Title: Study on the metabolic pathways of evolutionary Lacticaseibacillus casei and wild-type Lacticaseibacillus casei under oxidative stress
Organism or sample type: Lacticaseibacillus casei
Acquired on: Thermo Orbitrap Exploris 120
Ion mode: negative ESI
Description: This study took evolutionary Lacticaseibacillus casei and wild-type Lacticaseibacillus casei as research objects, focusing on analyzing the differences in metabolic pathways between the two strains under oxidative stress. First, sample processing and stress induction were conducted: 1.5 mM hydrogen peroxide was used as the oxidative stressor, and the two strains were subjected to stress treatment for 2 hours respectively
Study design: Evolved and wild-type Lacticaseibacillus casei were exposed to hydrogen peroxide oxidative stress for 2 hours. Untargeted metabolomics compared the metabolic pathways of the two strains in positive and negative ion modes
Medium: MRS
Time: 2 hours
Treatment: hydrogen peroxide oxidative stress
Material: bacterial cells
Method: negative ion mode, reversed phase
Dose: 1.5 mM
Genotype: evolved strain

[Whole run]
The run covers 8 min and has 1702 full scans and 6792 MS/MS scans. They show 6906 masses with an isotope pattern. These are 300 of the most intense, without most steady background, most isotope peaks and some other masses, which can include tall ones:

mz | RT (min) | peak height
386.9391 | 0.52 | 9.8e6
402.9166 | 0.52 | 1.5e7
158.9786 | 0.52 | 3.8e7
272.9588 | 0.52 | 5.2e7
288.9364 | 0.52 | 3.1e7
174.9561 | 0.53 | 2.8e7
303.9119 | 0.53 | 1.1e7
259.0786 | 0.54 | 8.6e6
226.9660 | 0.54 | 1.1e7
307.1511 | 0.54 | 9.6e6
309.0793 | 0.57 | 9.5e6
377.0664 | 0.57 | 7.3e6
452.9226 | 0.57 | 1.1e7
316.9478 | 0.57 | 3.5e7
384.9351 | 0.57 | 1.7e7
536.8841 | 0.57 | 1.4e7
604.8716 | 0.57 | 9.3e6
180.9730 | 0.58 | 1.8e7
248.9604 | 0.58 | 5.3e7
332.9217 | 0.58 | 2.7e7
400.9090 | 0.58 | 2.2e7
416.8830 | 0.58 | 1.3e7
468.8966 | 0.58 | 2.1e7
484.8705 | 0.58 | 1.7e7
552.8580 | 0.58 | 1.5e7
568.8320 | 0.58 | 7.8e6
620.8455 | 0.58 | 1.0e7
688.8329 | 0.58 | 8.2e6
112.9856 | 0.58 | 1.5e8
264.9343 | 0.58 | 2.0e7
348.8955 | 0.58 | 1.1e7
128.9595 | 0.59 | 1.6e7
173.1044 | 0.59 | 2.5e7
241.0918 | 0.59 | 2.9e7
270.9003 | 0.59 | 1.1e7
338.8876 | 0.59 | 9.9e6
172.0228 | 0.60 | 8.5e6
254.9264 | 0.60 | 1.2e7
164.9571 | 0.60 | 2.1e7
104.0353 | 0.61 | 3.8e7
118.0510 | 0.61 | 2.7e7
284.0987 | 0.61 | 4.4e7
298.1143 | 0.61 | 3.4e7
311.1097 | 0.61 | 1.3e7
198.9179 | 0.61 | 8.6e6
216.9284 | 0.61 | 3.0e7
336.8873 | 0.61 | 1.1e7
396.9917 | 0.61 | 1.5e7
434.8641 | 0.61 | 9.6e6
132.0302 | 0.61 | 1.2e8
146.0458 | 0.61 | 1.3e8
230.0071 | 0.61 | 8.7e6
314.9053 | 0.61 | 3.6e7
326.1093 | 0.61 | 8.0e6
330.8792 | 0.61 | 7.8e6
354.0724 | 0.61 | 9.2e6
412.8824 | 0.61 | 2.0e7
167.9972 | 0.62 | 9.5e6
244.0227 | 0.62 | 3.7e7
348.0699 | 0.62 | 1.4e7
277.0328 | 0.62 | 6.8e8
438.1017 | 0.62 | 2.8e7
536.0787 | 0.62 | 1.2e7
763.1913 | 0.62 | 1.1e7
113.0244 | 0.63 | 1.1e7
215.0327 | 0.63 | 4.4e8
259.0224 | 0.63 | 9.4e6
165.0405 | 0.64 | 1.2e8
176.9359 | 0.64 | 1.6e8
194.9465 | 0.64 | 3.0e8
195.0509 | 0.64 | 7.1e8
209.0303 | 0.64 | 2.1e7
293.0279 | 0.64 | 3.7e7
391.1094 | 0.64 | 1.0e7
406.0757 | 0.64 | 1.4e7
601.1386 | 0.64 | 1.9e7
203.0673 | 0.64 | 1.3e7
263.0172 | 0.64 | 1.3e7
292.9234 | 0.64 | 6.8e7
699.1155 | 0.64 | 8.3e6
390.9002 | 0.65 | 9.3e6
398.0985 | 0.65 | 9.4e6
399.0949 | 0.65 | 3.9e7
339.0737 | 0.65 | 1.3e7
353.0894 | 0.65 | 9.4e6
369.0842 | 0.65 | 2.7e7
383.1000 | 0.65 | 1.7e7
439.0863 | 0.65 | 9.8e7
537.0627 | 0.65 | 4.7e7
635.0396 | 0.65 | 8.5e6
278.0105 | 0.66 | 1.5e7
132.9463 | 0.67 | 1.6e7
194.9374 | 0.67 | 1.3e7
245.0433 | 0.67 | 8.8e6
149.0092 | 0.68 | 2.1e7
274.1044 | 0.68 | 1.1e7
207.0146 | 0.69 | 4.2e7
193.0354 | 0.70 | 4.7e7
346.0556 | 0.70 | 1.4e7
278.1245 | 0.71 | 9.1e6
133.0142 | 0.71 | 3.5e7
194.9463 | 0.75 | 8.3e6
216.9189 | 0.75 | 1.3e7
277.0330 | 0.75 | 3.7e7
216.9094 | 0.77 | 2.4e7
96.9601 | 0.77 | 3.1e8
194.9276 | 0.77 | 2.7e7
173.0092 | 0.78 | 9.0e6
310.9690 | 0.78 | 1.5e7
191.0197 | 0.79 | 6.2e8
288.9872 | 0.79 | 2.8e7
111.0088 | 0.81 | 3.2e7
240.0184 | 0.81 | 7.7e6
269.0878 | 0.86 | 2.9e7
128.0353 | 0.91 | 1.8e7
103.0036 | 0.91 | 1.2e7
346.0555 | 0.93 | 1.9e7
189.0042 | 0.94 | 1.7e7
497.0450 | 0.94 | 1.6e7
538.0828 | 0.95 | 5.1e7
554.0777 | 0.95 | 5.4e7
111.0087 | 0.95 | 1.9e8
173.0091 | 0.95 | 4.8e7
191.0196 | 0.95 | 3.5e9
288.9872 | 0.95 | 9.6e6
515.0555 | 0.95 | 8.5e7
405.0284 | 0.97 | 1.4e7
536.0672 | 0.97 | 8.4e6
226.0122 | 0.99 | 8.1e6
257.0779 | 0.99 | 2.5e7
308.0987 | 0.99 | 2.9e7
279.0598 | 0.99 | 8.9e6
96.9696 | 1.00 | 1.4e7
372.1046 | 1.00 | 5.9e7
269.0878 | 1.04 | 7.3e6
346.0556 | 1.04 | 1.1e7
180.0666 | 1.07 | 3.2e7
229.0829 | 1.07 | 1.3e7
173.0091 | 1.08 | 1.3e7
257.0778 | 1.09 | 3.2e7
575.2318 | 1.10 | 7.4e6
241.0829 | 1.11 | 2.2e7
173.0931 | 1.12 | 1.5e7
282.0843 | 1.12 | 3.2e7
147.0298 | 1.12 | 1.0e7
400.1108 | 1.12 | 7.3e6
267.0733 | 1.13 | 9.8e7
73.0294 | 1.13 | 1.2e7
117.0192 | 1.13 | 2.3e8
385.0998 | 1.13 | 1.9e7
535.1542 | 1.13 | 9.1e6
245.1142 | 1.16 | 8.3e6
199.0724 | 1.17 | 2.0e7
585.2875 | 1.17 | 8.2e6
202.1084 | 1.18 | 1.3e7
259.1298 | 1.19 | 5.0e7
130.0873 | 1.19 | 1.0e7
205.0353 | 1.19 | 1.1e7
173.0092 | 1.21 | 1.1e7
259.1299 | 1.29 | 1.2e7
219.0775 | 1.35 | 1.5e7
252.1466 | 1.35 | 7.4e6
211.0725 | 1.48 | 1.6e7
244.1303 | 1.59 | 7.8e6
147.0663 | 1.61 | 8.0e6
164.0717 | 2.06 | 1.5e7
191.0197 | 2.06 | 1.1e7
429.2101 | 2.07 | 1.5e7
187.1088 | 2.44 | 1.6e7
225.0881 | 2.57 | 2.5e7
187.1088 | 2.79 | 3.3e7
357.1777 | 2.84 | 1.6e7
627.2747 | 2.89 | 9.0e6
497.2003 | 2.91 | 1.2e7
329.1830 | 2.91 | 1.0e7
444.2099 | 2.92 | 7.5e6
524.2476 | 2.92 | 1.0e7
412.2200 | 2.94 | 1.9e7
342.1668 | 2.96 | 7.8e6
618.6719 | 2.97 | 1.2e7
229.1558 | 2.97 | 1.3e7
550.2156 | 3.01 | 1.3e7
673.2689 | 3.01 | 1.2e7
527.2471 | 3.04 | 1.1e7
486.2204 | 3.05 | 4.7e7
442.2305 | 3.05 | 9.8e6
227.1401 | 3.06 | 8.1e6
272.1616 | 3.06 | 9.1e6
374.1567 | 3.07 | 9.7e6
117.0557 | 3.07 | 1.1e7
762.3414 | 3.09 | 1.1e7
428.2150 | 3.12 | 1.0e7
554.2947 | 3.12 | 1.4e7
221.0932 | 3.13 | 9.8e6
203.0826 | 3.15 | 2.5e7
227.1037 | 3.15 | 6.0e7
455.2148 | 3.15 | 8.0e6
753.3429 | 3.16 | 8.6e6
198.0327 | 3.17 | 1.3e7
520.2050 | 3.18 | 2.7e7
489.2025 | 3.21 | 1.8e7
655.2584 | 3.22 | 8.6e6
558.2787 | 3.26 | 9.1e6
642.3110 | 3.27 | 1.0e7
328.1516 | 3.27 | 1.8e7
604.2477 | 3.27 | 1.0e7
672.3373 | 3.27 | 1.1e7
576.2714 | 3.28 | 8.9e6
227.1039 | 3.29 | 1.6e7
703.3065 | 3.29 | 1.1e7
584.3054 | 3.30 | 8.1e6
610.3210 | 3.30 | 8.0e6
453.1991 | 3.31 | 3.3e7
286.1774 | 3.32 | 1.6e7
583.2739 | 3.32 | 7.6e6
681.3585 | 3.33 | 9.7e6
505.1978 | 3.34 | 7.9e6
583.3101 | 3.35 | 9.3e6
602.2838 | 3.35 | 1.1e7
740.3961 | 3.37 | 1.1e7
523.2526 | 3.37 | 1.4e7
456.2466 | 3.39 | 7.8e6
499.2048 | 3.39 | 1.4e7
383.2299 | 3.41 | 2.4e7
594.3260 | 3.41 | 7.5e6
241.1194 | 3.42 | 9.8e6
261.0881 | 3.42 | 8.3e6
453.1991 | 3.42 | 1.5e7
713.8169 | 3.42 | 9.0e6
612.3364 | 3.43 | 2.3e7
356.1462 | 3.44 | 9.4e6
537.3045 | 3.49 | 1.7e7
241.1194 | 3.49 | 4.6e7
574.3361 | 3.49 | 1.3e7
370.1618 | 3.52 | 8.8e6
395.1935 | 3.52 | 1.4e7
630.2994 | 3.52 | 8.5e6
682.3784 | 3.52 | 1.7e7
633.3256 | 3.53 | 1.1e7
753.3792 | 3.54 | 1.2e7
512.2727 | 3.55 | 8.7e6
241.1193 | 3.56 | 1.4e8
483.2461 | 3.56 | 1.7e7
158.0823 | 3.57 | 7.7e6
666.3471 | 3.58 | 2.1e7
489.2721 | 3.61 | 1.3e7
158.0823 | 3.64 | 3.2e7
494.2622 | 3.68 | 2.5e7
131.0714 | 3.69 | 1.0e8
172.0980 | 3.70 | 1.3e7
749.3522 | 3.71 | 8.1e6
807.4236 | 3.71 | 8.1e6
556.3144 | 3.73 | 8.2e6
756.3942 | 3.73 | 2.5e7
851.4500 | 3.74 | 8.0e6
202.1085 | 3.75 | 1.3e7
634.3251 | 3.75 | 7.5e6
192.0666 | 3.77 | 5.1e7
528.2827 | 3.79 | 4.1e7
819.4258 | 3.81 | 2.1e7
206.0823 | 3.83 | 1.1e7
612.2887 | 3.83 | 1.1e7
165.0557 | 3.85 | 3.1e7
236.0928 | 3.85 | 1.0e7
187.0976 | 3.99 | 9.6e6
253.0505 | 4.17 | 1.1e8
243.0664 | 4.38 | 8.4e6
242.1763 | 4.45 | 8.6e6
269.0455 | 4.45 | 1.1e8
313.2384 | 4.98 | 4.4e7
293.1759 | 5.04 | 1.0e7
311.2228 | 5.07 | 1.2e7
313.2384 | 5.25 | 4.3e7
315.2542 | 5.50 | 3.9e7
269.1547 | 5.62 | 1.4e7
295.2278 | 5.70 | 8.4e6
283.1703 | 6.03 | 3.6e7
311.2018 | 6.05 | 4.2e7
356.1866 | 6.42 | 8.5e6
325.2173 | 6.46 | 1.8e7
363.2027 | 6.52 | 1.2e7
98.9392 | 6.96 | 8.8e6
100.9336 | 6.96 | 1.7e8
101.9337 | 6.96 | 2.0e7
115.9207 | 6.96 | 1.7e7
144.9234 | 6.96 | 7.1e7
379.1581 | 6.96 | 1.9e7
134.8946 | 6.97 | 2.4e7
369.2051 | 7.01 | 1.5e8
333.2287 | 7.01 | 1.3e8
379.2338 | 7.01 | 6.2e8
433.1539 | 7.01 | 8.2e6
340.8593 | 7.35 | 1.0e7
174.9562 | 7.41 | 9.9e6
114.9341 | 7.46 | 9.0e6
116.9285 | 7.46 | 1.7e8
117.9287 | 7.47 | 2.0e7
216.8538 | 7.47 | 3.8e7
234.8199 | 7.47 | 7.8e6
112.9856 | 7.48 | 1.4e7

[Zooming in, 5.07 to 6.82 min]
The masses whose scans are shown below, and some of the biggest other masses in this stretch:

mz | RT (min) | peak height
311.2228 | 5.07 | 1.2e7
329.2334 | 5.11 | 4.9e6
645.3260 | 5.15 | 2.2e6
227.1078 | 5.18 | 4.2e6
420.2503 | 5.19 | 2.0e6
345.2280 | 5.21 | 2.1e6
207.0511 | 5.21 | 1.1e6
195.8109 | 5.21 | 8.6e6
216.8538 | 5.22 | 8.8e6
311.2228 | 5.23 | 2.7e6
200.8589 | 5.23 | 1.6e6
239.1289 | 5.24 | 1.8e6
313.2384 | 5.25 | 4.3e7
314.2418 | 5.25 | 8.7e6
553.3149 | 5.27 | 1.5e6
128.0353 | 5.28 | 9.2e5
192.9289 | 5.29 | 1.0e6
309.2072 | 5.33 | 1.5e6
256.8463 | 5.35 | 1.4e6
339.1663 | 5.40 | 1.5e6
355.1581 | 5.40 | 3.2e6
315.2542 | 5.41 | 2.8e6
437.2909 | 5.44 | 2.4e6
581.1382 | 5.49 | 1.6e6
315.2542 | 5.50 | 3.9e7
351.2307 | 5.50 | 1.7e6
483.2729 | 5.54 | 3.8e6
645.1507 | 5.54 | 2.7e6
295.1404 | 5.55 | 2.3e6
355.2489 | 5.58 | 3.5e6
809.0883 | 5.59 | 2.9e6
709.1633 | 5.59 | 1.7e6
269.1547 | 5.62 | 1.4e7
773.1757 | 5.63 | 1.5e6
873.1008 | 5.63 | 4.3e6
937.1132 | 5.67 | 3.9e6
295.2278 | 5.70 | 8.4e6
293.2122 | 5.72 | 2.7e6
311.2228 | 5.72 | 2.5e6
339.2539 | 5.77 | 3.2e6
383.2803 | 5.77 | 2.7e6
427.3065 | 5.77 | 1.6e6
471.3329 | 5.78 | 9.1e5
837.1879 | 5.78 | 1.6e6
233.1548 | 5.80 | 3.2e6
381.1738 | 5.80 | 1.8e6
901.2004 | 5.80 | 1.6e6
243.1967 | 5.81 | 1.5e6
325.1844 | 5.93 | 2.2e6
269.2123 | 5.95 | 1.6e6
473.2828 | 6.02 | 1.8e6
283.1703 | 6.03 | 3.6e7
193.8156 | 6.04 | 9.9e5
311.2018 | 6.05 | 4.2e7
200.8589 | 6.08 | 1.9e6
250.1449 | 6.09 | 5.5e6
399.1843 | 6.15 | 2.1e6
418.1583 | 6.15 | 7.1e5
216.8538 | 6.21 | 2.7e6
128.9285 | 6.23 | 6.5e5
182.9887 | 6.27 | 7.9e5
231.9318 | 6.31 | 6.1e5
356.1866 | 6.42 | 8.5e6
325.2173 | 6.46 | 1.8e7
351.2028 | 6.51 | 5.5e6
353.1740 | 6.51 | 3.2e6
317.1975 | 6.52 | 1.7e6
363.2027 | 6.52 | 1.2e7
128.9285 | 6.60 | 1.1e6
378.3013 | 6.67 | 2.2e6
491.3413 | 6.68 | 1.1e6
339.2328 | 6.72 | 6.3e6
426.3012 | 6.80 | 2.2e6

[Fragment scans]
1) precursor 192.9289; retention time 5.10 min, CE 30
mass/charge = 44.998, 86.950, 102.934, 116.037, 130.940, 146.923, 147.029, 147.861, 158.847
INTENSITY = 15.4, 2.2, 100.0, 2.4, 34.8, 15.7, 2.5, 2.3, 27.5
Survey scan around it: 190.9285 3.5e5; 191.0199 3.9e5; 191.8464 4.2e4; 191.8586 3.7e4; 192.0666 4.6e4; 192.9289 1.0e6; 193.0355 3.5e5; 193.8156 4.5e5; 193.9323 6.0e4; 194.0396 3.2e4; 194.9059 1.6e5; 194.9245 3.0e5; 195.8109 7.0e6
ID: Reads as inorganic or metal-containing ion. (p = 0.80)

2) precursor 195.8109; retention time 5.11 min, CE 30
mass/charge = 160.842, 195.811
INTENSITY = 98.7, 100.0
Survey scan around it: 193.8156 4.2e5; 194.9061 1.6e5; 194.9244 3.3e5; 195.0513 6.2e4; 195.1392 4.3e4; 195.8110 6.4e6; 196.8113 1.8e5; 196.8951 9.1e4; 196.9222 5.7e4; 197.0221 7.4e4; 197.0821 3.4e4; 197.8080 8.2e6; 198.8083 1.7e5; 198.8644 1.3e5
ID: Reads as inorganic or metal-containing ion. This scan alone may not settle the call. (p = 0.78)

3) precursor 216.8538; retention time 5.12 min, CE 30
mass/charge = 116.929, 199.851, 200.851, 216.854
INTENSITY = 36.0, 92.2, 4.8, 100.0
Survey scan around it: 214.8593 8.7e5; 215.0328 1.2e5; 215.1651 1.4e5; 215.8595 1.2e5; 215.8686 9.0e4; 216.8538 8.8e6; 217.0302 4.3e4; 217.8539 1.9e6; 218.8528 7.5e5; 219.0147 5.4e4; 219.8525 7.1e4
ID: Reads as inorganic or metal-containing ion. (p = 0.80)

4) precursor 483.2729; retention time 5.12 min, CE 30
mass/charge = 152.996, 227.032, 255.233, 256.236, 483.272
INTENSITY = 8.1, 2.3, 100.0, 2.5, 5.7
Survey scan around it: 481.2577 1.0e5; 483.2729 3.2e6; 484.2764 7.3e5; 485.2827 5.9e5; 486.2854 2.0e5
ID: lysophosphatidylglycerol; LPG 16:0; C22H45O9P; [M-H]-.
Assigned peaks:
- m/z 483.272 C22H44O9P- precursor
- m/z 255.233 C16H31O2-
- m/z 152.996 C3H6O5P-

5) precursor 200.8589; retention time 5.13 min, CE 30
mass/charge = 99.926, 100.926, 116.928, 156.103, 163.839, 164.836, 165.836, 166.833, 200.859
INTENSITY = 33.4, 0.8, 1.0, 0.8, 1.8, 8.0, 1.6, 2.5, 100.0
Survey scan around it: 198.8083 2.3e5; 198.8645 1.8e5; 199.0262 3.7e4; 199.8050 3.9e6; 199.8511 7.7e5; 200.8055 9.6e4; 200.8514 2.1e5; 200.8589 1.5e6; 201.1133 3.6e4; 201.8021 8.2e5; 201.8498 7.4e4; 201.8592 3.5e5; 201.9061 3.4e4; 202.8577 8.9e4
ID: Reads as inorganic or metal-containing ion. (p = 0.80)

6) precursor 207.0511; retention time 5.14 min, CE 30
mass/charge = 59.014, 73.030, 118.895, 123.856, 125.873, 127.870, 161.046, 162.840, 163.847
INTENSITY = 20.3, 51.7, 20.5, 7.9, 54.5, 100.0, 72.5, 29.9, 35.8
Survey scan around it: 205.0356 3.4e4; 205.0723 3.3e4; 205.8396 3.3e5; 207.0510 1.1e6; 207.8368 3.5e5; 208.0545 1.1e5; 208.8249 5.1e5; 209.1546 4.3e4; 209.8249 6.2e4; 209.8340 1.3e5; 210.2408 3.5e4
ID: The ion is C7H11O7-. Much of the strong signal is not assigned to this ion.

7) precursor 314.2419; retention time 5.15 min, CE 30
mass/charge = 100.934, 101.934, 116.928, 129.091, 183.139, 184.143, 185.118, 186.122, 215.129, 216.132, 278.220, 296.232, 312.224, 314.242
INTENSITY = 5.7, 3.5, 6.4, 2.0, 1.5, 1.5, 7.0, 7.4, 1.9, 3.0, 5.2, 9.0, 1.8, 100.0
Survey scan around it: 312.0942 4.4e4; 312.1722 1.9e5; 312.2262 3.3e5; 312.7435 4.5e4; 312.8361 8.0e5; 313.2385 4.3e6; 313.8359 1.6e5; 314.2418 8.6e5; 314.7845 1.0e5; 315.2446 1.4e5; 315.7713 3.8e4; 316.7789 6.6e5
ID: The ion is C18H33O4-. The selected precursor is its M+1 isotope peak.

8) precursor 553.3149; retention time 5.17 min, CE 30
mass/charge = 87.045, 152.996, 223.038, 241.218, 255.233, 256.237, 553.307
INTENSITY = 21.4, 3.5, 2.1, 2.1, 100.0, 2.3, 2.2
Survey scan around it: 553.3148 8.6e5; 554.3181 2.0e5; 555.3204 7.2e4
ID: Tentative composition C26H50O10P-.
Assigned peaks:
- m/z 255.233 C16H31O2-
- m/z 87.045 C4H7O2-

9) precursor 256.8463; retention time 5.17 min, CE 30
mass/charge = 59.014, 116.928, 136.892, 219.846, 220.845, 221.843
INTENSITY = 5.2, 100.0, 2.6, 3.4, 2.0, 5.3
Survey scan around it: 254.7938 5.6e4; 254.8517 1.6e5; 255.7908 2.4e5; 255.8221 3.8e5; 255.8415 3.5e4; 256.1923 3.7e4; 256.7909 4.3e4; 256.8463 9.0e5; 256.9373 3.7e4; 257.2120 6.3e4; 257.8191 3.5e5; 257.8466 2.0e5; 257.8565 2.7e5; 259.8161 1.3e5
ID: Reads as inorganic or metal-containing ion. (p = 0.80)

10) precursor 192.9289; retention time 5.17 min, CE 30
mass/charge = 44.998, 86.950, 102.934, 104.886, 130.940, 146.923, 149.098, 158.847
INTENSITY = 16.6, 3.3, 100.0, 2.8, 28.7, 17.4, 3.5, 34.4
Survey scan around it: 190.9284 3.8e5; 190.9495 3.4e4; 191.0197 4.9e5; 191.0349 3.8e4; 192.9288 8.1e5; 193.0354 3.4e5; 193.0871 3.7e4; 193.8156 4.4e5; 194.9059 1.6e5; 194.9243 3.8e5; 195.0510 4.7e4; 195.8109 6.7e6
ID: Reads as inorganic or metal-containing ion. (p = 0.80)

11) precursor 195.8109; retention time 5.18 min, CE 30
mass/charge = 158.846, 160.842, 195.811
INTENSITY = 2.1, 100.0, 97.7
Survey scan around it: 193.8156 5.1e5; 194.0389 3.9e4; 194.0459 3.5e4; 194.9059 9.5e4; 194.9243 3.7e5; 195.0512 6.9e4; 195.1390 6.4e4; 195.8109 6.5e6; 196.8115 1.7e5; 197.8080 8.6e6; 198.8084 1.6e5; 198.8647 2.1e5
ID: Reads as inorganic or metal-containing ion. (p = 0.80)

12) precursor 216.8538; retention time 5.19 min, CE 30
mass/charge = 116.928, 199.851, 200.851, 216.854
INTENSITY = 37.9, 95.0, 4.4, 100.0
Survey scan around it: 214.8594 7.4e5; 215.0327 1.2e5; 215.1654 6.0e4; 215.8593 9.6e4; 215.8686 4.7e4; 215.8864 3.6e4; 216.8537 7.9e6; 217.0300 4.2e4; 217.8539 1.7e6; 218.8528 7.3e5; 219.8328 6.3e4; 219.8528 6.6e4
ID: Reads as inorganic or metal-containing ion. (p = 0.80)

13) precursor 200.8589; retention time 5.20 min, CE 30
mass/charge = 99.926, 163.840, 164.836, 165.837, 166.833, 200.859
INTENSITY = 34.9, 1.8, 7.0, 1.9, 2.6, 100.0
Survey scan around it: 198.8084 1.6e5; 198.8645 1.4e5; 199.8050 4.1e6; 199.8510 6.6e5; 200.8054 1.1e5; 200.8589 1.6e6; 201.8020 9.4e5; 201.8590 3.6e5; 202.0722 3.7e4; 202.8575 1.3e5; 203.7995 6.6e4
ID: Reads as inorganic or metal-containing ion. (p = 0.80)

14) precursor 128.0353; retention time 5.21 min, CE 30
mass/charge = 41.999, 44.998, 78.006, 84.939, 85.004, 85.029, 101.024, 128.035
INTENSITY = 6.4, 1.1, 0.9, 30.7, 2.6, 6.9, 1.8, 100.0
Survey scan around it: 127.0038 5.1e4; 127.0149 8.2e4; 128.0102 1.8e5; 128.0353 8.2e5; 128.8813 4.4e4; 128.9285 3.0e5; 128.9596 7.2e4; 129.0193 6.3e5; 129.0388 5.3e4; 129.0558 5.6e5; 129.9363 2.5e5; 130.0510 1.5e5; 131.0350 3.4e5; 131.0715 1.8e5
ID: The ion is C5H6NO3-.

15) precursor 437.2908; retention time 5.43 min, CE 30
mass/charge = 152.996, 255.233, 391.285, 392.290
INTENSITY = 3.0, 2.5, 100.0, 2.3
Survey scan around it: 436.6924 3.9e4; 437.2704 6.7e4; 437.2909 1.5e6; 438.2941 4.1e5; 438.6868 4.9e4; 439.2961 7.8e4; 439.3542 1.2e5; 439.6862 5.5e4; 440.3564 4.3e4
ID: The ion is C25H41O6-. (p = 1.00).
Assigned peaks:
- m/z 391.285 C24H39O4-

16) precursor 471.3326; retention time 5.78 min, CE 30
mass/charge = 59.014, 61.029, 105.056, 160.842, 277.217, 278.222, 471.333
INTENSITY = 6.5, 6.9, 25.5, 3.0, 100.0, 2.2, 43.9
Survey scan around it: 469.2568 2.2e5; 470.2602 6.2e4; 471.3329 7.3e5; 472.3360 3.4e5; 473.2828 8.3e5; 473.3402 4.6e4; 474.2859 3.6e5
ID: Formula candidates: C26H47O7-, score 0.90. If C26H47O7-: fragment formulas: 277.217 C18H29O2-, 105.056 C4H9O3-, 61.029 C2H5O2-, 59.014 C2H3O2-. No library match.

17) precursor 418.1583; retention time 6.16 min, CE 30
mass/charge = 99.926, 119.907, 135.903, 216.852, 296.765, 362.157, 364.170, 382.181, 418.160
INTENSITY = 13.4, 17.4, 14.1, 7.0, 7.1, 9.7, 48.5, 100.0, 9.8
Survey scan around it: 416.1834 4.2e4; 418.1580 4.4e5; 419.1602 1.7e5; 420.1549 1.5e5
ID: Precursor loses HCl to 382.181. Formula candidates: C26H25ClNO2-, score 0.69. The first would be C26H26ClNO2 as [M-H]-. If C26H25ClNO2-: peaks explained: 382.181 C26H24NO2-, 364.170 C26H22NO-. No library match.

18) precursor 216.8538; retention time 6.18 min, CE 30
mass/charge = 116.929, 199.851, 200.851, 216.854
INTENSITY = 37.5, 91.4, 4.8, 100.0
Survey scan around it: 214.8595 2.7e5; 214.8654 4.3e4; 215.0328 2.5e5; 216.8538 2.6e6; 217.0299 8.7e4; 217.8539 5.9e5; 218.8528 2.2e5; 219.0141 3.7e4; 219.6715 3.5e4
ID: Reads as inorganic or metal-containing ion. (p = 0.80)

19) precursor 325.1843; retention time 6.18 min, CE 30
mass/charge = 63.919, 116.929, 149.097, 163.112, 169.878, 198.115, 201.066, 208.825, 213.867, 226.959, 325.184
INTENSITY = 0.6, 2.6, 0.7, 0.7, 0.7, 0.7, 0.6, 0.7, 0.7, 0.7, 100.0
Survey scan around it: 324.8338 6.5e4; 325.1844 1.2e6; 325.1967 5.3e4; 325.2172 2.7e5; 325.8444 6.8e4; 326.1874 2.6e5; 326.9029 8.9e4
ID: The ion is C18H29O3S-. This scan alone may not settle the call.

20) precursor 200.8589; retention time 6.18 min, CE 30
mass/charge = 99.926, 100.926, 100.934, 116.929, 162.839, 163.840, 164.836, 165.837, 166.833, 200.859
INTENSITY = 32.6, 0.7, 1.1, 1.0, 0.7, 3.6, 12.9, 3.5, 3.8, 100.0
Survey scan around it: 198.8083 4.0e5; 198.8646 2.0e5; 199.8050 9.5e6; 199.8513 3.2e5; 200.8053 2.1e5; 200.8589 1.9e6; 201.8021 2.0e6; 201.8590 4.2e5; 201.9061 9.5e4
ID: Reads as inorganic or metal-containing ion. (p = 0.80)

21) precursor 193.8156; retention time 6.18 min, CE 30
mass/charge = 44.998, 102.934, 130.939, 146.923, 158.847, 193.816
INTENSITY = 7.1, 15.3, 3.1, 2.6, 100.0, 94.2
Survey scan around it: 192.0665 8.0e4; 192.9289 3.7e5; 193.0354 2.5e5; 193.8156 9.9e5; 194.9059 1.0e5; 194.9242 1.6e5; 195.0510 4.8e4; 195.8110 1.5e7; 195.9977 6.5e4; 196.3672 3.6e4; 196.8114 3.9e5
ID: Reads as inorganic or metal-containing ion. (p = 0.80)

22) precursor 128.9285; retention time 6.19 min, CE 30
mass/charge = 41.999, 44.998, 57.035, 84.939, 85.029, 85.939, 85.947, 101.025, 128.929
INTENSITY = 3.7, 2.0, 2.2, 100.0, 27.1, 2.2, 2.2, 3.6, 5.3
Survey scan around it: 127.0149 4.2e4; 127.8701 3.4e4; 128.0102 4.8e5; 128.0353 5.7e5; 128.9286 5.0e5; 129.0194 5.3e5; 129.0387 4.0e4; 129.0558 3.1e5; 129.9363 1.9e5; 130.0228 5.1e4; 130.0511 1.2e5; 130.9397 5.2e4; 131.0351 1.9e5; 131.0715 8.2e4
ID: Reads as inorganic or metal-containing ion. (p = 0.80) The spectrum may be mixed.

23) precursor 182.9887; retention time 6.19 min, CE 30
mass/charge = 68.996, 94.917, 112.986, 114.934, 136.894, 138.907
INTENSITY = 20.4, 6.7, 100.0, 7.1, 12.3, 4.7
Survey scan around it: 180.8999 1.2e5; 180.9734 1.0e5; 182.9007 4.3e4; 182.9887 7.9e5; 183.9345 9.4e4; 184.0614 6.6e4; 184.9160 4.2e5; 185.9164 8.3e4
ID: Reads as inorganic or metal-containing ion. (p = 0.80)

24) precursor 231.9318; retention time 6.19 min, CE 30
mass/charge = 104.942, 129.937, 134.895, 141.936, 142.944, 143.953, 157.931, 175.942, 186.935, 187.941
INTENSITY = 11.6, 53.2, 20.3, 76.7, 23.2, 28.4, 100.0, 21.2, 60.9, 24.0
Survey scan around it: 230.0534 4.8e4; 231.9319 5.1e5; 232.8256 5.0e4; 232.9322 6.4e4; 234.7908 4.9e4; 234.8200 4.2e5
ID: Reads as inorganic or metal-containing ion. (p = 0.80)

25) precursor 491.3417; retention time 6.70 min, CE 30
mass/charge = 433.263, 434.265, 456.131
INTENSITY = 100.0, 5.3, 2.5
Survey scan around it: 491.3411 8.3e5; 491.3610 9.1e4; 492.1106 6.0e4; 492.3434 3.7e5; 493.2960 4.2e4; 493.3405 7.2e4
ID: Formula candidates: C26H51O6S-, score 0.21. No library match.

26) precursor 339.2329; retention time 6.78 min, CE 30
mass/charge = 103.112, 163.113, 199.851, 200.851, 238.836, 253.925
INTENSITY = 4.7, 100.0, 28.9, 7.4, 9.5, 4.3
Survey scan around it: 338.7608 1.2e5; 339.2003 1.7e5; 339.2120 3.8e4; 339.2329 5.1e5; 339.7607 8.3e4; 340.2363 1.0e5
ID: Fragments with one fitting formula: 163.113 C11H15O-. Formula candidates: C23H31O2-, score 0.40. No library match.

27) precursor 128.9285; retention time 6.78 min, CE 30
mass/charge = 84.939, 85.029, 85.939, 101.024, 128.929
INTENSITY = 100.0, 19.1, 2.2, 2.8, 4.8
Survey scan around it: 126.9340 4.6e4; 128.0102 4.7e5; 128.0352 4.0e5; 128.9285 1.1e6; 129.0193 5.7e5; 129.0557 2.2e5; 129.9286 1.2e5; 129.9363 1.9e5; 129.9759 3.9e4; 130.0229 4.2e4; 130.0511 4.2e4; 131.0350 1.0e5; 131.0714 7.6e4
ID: Reads as inorganic or metal-containing ion. (p = 0.80)

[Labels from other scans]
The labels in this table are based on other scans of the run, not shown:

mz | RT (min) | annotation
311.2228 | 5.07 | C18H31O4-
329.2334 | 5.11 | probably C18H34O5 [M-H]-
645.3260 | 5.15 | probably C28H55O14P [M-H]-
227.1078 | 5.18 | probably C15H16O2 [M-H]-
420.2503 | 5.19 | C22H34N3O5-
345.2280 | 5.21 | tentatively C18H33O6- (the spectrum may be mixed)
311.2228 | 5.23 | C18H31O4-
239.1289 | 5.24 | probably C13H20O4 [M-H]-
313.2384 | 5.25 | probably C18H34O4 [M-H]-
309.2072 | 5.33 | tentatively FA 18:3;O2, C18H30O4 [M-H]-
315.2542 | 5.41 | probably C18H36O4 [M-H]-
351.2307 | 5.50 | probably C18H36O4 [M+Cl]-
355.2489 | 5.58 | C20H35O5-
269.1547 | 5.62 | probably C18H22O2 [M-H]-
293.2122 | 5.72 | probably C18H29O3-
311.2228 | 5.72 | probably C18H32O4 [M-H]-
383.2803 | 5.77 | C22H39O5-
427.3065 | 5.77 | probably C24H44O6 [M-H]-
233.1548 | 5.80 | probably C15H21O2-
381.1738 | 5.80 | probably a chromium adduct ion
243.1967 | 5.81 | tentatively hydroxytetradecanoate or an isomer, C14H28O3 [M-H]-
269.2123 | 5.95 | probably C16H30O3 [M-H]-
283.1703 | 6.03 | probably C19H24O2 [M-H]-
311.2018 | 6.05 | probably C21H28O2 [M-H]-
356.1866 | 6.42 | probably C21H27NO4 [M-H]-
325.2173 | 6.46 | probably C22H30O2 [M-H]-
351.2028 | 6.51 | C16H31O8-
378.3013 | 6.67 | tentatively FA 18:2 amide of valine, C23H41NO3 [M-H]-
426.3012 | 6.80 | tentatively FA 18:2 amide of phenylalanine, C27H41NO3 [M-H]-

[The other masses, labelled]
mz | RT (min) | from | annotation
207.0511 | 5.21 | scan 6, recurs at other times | probably C7H11O7- (the spectrum may be mixed) (perhaps background, or a peak's tail)
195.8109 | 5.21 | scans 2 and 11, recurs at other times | probably an inorganic or metal-containing ion (perhaps background, or a peak's tail)
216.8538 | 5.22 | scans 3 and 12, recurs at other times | probably an inorganic or metal-containing ion (perhaps background, or a peak's tail)
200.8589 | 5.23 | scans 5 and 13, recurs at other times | probably an inorganic or metal-containing ion (perhaps background, or a peak's tail)
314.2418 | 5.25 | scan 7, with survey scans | probably an isotope peak of 313.2384
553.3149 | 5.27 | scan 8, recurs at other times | tentatively C26H50O10P- (perhaps background, or a peak's tail)
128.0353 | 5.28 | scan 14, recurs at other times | probably C5H6NO3- (perhaps background, or a peak's tail)
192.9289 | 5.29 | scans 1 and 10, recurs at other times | probably an inorganic or metal-containing ion (perhaps background, or a peak's tail)
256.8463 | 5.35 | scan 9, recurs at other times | probably an inorganic or metal-containing ion (perhaps background, or a peak's tail)
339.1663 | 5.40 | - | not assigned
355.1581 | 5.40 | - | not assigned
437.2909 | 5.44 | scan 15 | C25H41O6-
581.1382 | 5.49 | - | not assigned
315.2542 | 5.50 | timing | probably [M-H]- of the molecule that gives 351.2307 (C18H36O4)
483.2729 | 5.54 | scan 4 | LPG 16:0, C22H45O9P [M-H]-
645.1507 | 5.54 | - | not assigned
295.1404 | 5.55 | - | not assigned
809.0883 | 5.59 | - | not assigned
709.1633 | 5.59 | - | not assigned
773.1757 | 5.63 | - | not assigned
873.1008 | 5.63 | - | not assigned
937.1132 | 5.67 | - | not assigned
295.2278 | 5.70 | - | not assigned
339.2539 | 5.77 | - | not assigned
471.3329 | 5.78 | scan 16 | not assigned
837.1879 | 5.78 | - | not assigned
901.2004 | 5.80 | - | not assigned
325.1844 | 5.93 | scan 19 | probably C18H29O3S-
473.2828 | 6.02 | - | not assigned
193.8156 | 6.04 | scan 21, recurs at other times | probably an inorganic or metal-containing ion (perhaps background, or a peak's tail)
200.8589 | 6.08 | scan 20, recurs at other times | probably an inorganic or metal-containing ion (perhaps background, or a peak's tail)
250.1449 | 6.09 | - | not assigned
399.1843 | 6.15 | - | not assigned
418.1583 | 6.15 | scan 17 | not assigned
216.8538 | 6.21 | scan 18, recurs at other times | probably an inorganic or metal-containing ion (perhaps background, or a peak's tail)
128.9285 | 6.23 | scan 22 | probably an inorganic or metal-containing ion
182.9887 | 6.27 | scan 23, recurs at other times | probably an inorganic or metal-containing ion (perhaps background, or a peak's tail)
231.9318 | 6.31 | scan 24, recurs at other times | probably an inorganic or metal-containing ion (perhaps background, or a peak's tail)
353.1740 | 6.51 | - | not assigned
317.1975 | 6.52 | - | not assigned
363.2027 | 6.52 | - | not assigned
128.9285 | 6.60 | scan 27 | probably an inorganic or metal-containing ion
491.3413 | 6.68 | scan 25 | not assigned
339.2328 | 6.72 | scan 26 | not assigned

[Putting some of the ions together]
- At 5.50 min, 2 masses probably come from one molecule, C18H36O4: 351.2307 [M+Cl]- and 315.2542 [M-H]-.